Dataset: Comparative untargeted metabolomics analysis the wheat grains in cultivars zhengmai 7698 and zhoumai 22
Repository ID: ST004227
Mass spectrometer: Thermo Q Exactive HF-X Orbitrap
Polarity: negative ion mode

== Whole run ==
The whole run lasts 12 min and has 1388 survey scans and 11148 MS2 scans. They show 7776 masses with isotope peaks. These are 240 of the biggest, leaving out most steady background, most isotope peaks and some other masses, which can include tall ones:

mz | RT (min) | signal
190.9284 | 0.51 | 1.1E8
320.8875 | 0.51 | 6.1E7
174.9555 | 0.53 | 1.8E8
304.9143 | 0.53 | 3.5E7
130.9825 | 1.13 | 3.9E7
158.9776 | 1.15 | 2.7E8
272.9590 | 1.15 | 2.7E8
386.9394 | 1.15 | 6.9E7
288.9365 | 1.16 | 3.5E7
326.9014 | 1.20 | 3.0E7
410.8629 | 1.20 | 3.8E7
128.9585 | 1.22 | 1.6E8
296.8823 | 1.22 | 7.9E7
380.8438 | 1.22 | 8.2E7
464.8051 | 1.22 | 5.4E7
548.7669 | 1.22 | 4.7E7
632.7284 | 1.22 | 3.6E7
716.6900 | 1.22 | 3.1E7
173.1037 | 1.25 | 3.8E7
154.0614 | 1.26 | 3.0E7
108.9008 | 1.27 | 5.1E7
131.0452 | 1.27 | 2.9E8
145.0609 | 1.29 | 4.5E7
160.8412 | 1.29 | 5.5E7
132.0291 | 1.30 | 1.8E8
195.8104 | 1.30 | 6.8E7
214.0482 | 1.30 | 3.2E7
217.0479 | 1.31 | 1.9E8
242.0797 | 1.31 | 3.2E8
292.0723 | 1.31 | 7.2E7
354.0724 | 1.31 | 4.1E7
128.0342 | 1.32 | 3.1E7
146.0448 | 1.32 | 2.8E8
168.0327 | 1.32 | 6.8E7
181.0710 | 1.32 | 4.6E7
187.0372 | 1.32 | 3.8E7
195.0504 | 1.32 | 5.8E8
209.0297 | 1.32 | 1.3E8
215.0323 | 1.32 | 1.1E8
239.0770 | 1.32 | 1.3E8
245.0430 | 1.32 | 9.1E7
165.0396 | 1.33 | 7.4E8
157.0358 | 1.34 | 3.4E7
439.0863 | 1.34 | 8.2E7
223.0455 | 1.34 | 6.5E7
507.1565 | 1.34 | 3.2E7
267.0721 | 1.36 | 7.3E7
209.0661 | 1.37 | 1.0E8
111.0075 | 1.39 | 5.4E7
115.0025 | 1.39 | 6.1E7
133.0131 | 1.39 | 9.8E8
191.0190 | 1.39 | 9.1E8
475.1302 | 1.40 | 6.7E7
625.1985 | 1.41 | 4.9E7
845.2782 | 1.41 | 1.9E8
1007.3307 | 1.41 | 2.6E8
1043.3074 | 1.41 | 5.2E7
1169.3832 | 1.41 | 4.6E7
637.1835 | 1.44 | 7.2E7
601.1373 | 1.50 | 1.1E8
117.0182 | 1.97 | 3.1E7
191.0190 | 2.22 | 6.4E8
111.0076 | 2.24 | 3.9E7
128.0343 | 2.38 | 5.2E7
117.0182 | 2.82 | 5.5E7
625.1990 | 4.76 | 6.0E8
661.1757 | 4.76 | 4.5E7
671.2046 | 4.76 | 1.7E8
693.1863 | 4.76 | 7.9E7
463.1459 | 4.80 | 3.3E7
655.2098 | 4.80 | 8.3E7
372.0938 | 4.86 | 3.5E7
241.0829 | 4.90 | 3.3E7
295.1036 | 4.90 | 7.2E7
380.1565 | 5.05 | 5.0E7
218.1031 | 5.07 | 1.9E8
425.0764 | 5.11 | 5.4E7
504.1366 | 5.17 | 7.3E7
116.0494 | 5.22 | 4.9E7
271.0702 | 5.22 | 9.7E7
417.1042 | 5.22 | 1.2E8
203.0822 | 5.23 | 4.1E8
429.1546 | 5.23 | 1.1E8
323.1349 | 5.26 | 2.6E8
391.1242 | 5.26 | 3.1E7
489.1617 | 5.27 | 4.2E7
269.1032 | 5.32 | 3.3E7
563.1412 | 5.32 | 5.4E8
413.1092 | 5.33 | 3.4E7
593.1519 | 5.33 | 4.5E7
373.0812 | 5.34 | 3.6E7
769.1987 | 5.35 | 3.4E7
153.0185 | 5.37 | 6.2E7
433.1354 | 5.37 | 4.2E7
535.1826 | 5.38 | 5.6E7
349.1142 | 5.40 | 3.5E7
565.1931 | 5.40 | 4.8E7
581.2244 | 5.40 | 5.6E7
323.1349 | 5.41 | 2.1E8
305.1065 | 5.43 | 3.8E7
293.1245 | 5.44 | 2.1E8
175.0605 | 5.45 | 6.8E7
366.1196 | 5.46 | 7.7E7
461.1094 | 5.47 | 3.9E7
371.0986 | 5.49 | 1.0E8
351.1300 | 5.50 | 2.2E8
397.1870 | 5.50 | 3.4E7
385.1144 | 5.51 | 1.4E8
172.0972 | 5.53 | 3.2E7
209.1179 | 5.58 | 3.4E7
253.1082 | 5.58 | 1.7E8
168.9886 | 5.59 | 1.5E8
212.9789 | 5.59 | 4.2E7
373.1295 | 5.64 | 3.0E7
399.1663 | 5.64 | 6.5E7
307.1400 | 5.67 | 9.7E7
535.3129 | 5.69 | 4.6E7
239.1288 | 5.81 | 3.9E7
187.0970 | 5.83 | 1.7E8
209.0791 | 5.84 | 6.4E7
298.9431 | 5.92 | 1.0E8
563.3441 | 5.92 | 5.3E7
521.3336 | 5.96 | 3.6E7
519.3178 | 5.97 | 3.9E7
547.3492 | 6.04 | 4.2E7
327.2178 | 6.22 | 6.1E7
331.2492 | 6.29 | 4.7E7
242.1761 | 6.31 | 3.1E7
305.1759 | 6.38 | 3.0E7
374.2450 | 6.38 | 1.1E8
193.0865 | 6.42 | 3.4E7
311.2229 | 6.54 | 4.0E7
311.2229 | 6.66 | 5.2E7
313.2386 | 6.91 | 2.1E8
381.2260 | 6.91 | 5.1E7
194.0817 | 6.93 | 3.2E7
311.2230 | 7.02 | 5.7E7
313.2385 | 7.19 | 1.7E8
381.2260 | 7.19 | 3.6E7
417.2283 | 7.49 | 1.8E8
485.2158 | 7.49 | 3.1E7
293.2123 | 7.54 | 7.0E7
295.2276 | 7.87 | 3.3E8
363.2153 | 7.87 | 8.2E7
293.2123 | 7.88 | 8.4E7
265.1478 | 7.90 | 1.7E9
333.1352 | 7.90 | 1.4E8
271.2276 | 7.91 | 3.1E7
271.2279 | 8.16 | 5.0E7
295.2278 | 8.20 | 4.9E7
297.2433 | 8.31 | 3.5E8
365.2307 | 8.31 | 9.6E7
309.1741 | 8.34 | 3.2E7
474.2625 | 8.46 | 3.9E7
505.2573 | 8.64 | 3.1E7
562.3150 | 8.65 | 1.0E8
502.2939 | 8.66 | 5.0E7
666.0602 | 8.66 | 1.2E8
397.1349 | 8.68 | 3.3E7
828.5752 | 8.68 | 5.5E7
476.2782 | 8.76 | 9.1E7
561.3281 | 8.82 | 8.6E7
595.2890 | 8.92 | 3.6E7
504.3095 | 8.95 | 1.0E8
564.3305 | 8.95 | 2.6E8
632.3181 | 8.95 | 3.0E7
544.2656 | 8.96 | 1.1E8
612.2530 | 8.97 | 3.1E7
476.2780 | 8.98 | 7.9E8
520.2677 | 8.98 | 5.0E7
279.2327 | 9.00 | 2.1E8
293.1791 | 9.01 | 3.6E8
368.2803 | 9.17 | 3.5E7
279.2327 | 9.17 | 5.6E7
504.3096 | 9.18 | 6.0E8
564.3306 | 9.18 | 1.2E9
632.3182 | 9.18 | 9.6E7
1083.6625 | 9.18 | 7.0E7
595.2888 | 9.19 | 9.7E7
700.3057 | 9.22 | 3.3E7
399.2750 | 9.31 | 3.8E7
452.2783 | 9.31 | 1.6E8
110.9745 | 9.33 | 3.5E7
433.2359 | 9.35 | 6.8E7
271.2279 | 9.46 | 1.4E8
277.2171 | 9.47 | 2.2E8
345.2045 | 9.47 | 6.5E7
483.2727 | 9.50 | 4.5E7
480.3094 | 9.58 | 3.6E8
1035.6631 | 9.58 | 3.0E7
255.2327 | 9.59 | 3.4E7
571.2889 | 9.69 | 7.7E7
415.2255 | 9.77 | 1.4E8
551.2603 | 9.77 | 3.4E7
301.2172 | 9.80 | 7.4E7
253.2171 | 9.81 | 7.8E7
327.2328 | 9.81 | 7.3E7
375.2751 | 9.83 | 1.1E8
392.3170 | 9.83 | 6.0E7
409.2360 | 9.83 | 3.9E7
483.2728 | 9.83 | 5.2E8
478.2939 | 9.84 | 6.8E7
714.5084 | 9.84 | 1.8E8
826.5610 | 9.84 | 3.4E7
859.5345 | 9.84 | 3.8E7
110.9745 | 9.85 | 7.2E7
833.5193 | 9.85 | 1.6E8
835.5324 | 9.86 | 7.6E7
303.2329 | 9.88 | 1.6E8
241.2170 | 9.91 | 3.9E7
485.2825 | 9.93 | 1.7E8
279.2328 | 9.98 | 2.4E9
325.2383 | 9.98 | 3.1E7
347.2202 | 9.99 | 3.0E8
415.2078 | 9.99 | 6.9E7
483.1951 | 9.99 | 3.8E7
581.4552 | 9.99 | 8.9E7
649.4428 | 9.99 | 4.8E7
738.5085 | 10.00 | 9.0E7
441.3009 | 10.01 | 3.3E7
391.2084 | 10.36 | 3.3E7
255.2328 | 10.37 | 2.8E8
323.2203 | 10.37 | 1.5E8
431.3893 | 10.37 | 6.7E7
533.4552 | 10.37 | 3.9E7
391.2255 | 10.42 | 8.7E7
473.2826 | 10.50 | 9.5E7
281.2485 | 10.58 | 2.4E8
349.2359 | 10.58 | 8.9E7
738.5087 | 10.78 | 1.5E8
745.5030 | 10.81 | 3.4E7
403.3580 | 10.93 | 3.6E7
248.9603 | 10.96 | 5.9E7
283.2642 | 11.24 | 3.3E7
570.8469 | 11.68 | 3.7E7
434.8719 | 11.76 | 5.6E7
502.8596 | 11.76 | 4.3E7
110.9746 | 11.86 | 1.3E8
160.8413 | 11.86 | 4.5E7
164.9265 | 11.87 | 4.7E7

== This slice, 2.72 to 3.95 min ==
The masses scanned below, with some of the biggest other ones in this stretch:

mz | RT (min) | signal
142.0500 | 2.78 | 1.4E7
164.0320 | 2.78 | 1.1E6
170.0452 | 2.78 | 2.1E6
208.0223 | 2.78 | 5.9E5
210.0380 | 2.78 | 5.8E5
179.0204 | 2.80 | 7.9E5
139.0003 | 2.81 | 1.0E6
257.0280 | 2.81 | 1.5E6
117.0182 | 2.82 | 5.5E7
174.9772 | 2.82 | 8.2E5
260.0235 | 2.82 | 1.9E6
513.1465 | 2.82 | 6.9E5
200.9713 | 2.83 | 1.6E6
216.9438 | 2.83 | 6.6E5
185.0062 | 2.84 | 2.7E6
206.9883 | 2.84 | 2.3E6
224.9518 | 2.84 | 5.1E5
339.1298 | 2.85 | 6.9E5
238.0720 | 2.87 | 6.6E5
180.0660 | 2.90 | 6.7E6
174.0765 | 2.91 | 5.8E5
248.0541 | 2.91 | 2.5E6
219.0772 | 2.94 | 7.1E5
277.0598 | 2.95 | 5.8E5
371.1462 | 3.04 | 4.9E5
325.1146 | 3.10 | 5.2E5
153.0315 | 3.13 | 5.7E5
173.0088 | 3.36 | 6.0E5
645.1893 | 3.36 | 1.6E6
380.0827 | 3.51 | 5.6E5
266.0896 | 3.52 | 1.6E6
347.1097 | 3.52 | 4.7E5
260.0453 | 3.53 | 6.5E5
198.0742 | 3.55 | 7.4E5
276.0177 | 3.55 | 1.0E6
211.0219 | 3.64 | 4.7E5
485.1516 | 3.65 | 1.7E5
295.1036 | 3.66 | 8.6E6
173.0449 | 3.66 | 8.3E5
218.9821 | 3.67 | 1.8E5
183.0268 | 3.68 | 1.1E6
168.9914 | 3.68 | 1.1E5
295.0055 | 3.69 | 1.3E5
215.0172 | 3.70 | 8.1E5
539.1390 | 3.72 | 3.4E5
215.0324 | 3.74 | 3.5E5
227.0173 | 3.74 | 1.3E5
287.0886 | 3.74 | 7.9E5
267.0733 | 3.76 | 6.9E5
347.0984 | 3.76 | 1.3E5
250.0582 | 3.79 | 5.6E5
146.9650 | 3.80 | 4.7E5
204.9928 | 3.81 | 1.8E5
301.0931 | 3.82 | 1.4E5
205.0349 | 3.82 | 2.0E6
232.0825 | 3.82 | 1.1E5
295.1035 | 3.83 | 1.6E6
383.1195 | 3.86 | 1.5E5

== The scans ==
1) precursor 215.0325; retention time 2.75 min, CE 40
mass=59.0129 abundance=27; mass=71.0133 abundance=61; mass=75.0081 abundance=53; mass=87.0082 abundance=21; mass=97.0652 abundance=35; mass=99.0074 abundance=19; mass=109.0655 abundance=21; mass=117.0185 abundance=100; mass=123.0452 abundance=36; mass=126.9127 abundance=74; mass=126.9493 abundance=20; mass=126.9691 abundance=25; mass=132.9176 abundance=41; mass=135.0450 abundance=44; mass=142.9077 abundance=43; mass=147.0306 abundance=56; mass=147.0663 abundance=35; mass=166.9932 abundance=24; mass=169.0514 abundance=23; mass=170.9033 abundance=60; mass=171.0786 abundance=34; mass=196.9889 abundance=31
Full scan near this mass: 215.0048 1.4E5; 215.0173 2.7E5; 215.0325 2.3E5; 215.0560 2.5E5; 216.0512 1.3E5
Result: Tentative composition C5H12O7P-. May be an in-source fragment. Much of the strong signal is not assigned to this ion. The spectrum may be mixed.

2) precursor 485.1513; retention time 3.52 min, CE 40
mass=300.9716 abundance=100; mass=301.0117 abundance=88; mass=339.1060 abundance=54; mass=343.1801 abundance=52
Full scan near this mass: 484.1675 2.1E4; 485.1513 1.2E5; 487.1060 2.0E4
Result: Tentative composition C18H29O15-. This scan alone may not settle the call. Much of the strong signal is not assigned to this ion.

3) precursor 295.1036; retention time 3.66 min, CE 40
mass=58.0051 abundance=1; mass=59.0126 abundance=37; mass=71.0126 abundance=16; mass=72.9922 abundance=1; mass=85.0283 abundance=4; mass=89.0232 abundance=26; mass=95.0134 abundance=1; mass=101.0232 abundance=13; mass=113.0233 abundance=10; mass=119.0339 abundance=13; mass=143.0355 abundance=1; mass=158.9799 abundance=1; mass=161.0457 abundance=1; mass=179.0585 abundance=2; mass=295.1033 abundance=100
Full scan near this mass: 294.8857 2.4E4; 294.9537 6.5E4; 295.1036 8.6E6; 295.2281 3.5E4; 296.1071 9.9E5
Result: Ion C11H19O9-, likely [M-H]- of C11H20O9; structure open.
Assigned peaks:
  295.1033 C11H19O9- (precursor)
  119.0339 C4H7O4- (loss of C7H12O5)
  113.0233 C5H5O3- (loss of C6H14O6)
  101.0232 C4H5O3- (loss of C7H14O6)
  89.0232 C3H5O3-
  85.0283 C4H5O2-
  71.0126 C3H3O2-
  59.0126 C2H3O2-

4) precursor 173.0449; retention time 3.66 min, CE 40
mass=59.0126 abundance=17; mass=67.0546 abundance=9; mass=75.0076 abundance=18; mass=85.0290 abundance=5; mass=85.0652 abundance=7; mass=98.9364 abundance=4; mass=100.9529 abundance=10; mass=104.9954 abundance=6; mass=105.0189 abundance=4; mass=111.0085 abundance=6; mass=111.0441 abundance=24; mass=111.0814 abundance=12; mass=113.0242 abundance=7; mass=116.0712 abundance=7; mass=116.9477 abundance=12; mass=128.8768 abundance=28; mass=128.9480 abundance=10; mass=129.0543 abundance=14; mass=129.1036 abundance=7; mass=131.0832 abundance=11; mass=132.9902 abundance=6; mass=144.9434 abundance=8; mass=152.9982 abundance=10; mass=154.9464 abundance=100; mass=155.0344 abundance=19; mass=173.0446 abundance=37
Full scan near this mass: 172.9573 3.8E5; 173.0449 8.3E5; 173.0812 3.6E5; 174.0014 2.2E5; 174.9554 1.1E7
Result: Tentative composition C7H9O5-. Much of the strong signal is not assigned to this ion. The spectrum may be mixed.

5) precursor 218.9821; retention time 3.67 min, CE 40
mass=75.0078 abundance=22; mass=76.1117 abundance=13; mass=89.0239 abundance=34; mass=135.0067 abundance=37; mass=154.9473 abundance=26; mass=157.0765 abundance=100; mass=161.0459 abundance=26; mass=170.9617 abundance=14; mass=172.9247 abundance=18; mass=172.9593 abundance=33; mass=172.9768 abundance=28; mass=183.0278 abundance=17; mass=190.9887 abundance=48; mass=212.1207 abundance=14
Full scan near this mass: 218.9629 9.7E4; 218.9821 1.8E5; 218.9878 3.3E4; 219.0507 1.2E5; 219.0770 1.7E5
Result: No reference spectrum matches. No formula scored well. The spectrum may be mixed.

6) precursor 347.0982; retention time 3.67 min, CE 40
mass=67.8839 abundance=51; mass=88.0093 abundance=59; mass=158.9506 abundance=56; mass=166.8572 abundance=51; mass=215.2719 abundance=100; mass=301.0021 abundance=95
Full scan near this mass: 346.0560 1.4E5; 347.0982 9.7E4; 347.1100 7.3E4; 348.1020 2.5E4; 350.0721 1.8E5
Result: Tentative composition C14H19O10-. This ion alone may not settle the call. Much of the strong signal is not assigned to this ion.

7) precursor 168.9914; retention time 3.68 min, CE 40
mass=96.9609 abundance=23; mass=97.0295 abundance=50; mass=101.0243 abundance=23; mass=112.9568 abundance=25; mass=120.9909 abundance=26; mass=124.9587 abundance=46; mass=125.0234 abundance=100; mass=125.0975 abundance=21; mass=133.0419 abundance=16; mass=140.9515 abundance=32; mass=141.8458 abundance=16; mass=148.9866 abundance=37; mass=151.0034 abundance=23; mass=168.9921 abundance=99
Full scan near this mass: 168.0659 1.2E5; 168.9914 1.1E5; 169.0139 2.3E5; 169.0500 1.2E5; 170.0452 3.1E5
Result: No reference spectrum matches. No formula scored well. The spectrum may be mixed.

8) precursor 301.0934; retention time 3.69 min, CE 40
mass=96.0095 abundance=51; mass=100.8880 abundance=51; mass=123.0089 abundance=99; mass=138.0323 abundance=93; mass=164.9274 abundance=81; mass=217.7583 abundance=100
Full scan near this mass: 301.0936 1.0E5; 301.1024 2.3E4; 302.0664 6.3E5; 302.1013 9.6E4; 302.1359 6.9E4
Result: Composition C13H17O8-; not identified further. This scan alone may not settle the call. The spectrum may be mixed.

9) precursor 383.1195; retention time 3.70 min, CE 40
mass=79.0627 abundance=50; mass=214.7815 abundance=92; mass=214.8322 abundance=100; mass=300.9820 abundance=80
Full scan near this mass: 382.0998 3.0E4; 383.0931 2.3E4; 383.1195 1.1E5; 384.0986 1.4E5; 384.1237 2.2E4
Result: Tentative composition C14H23O12-. This ion alone may not settle the call. Much of the strong signal is not assigned to this ion.

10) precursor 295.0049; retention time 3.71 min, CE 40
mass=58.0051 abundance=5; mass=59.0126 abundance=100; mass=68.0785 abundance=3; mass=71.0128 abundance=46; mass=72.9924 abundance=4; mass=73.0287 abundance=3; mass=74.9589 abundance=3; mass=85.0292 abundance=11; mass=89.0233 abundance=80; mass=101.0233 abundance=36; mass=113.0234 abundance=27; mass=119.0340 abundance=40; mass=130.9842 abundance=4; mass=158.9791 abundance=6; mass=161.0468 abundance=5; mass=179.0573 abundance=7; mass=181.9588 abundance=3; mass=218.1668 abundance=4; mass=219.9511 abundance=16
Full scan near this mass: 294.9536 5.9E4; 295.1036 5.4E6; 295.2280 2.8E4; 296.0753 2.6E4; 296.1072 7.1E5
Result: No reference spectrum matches. No formula scored well. The spectrum may be mixed.

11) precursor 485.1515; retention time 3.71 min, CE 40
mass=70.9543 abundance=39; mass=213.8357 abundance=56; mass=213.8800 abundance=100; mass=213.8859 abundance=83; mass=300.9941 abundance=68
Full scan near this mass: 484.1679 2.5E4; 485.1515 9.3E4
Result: Tentative composition C18H29O15-. This scan alone may not settle the call. Much of the strong signal is not assigned to this ion.

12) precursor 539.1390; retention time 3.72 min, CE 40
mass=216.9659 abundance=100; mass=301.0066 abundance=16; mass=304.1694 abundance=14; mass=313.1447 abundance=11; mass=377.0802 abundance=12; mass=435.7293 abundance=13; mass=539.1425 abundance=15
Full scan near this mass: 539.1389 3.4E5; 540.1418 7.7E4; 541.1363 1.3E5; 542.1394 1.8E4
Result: Tentative composition C18H32ClO16-. This ion alone may not settle the call. Much of the strong signal is not assigned to this ion.

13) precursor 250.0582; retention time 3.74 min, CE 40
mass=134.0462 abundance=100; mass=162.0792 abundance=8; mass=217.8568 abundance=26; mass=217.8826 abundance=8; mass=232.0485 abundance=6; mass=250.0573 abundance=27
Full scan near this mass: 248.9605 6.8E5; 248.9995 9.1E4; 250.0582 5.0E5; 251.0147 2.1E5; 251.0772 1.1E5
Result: Ion C9H8N5O4-, likely [M-H]- of C9H9N5O4; structure open.
Assigned peaks:
  250.0573 C9H8N5O4- (precursor)
  134.0462 C5H4N5- (loss of C4H4O4)
Ranked candidates for C9H9N5O4 [M-H]-:
  38% 2-(9H-purin-6-ylamino)butanedioic acid, O=C(O)CC(Nc1ncnc2[nH]cnc12)C(=O)O
  14% 2-(6-aminopurin-9-yl)butanedioic acid, Nc1ncnc2c1ncn2C(CC(=O)O)C(=O)O
  48% none of these

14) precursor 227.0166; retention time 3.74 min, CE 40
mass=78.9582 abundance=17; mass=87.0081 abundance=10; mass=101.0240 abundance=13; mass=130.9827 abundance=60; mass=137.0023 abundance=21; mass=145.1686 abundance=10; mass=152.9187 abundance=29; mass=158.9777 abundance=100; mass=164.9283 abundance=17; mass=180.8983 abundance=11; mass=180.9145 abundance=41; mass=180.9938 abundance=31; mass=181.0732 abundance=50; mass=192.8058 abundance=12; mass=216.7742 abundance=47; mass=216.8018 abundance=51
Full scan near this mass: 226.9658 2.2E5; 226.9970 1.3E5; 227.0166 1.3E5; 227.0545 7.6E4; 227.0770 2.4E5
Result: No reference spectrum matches. No formula scored well. The spectrum may be mixed.

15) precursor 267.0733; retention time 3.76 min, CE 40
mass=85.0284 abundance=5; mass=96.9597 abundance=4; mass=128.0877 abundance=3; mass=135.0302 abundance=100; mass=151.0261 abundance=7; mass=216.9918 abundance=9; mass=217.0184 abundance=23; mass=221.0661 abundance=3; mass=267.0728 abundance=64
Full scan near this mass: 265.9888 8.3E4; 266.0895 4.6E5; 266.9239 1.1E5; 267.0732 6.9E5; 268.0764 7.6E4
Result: Composition C10H11N4O5-; not identified further. Likely class: Purine nucleosides.
Assigned peaks:
  267.0728 C10H11N4O5- (precursor)
  135.0302 C5H3N4O- (loss of C5H8O4)
  85.0284 C4H5O2- (loss of C6H6N4O3)

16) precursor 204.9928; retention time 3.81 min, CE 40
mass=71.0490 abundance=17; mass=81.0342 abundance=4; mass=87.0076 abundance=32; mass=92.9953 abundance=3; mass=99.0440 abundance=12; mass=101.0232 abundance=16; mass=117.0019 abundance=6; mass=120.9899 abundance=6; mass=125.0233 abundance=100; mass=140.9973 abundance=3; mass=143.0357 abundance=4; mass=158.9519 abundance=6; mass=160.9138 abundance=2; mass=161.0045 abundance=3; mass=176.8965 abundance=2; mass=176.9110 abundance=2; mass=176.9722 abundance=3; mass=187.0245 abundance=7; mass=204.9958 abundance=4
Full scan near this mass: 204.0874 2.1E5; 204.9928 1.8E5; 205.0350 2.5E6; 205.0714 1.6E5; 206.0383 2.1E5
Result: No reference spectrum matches. No formula scored well. The spectrum may be mixed.

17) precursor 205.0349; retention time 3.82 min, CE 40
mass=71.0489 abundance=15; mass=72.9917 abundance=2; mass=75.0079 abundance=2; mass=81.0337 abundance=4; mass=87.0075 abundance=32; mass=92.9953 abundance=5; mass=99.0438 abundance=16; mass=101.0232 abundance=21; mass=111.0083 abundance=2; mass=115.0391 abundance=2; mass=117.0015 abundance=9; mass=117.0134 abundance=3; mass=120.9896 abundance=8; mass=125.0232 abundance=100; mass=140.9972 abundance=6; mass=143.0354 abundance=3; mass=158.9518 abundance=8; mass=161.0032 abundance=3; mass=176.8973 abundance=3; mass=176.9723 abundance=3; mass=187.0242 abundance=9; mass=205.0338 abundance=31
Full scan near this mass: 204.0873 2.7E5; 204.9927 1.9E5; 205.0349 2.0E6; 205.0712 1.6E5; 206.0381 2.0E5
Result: 2-methylcitrate, C7H10O7, [M-H]-, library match (level 2). SMILES O=C(O)C(O)(CC(=O)O)C(C)C(=O)O. (Carboxylic acids and derivatives).
Assigned peaks:
  205.0338 C7H9O7- (precursor)
  187.0242 C7H7O6- (loss of H2O)
  125.0232 C6H5O3- (loss of CH4O4)
  101.0232 C4H5O3- (loss of C3H4O4)
  99.0438 C5H7O2- (loss of C2H2O5)
  87.0075 C3H3O3- (loss of C4H6O4)
  81.0337 C5H5O- (loss of C2H4O6)
  71.0489 C4H7O- (loss of C3H2O6)

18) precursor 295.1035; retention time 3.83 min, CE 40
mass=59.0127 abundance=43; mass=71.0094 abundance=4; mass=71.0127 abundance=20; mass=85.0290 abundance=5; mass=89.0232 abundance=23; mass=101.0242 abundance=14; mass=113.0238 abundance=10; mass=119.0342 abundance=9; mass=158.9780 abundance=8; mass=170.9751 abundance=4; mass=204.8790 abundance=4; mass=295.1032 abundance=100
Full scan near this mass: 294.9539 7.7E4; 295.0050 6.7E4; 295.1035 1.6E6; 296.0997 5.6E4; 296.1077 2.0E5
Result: Composition C11H19O9-; not identified further.
Assigned peaks:
  295.1032 C11H19O9- (precursor)
  119.0342 C4H7O4- (loss of C7H12O5)
  113.0238 C5H5O3- (loss of C6H14O6)
  101.0242 C4H5O3- (loss of C7H14O6)
  89.0232 C3H5O3-
  85.0290 C4H5O2-
  71.0127 C3H3O2-
  59.0127 C2H3O2-

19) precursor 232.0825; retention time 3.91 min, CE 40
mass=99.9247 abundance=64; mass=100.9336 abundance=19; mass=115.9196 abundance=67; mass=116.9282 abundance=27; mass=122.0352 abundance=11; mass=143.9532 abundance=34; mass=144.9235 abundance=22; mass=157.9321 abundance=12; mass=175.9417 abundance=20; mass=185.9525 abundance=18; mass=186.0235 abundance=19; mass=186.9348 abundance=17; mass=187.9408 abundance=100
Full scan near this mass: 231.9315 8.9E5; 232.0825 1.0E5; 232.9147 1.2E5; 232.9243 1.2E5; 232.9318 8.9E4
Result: Reads as inorganic or metal-containing ion. The spectrum may be mixed.

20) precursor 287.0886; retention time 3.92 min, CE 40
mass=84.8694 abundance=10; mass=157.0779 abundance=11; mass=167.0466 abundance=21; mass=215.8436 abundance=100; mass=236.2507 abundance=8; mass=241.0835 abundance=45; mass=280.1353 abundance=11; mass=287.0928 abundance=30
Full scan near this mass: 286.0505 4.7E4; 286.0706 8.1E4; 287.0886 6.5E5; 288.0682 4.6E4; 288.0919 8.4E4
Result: Tentative composition C11H15N2O7-. This scan alone may not settle the call. Much of the strong signal is not assigned to this ion.

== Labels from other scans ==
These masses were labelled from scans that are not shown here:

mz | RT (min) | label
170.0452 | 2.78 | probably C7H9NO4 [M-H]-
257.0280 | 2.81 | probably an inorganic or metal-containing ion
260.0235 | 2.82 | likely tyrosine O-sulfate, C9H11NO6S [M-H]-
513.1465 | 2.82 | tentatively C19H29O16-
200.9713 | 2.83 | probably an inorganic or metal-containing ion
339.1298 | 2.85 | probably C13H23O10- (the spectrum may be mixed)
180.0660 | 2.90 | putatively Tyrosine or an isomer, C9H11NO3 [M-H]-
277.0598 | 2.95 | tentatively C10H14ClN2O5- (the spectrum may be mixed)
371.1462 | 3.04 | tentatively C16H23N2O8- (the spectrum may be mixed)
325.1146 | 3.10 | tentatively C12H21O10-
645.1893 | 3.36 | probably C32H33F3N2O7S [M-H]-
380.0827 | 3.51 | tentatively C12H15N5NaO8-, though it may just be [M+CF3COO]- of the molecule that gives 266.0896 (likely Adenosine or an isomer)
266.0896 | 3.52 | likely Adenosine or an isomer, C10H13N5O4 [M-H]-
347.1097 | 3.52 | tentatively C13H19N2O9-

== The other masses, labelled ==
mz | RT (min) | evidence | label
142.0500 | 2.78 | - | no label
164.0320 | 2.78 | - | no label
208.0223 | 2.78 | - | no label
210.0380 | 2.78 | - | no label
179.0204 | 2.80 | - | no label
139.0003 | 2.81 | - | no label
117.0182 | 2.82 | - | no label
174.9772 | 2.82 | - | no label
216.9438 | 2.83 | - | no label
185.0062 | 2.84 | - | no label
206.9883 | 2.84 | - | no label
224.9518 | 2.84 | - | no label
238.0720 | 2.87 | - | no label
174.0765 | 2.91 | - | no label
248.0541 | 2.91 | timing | probably [M-H+HCOONa]- of the molecule that gives 180.0660 (putatively Tyrosine or an isomer)
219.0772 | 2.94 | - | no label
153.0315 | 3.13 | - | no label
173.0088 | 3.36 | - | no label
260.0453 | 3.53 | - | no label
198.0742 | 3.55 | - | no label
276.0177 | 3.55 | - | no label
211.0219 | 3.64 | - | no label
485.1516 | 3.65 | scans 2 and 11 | tentatively C18H29O15- (the spectrum may be mixed)
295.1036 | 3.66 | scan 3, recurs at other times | probably C11H20O9 [M-H]- (perhaps background, or a peak's tail)
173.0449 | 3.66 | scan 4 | tentatively C7H9O5- (the spectrum may be mixed)
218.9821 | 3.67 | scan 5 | no label
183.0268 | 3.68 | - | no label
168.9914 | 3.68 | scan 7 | no label
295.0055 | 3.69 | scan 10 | no label
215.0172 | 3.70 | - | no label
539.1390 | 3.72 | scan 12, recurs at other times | tentatively C18H32ClO16- (the spectrum may be mixed) (perhaps background, or a peak's tail)
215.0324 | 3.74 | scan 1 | tentatively C5H12O7P- (the spectrum may be mixed)
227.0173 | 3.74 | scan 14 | no label
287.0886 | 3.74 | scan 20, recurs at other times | tentatively C11H15N2O7- (the spectrum may be mixed) (perhaps background, or a peak's tail)
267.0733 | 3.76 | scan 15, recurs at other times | C10H11N4O5- (perhaps background, or a peak's tail)
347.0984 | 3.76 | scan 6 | tentatively C14H19O10- (the spectrum may be mixed)
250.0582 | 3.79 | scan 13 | probably C9H9N5O4 [M-H]-
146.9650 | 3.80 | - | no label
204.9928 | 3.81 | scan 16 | no label
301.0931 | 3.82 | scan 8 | probably C13H17O8- (the spectrum may be mixed)
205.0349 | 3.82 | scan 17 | putatively 2-methylcitrate, C7H10O7 [M-H]-
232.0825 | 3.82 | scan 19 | probably an inorganic or metal-containing ion
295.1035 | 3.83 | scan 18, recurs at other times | C11H19O9- (perhaps background, or a peak's tail)
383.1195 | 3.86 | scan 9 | tentatively C14H23O12- (the spectrum may be mixed)

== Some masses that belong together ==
- At 2.90 min, 2 masses probably come from one molecule, putatively Tyrosine or an isomer (C9H11NO3): 180.0660 [M-H]- and 248.0541 [M-H+HCOONa]-.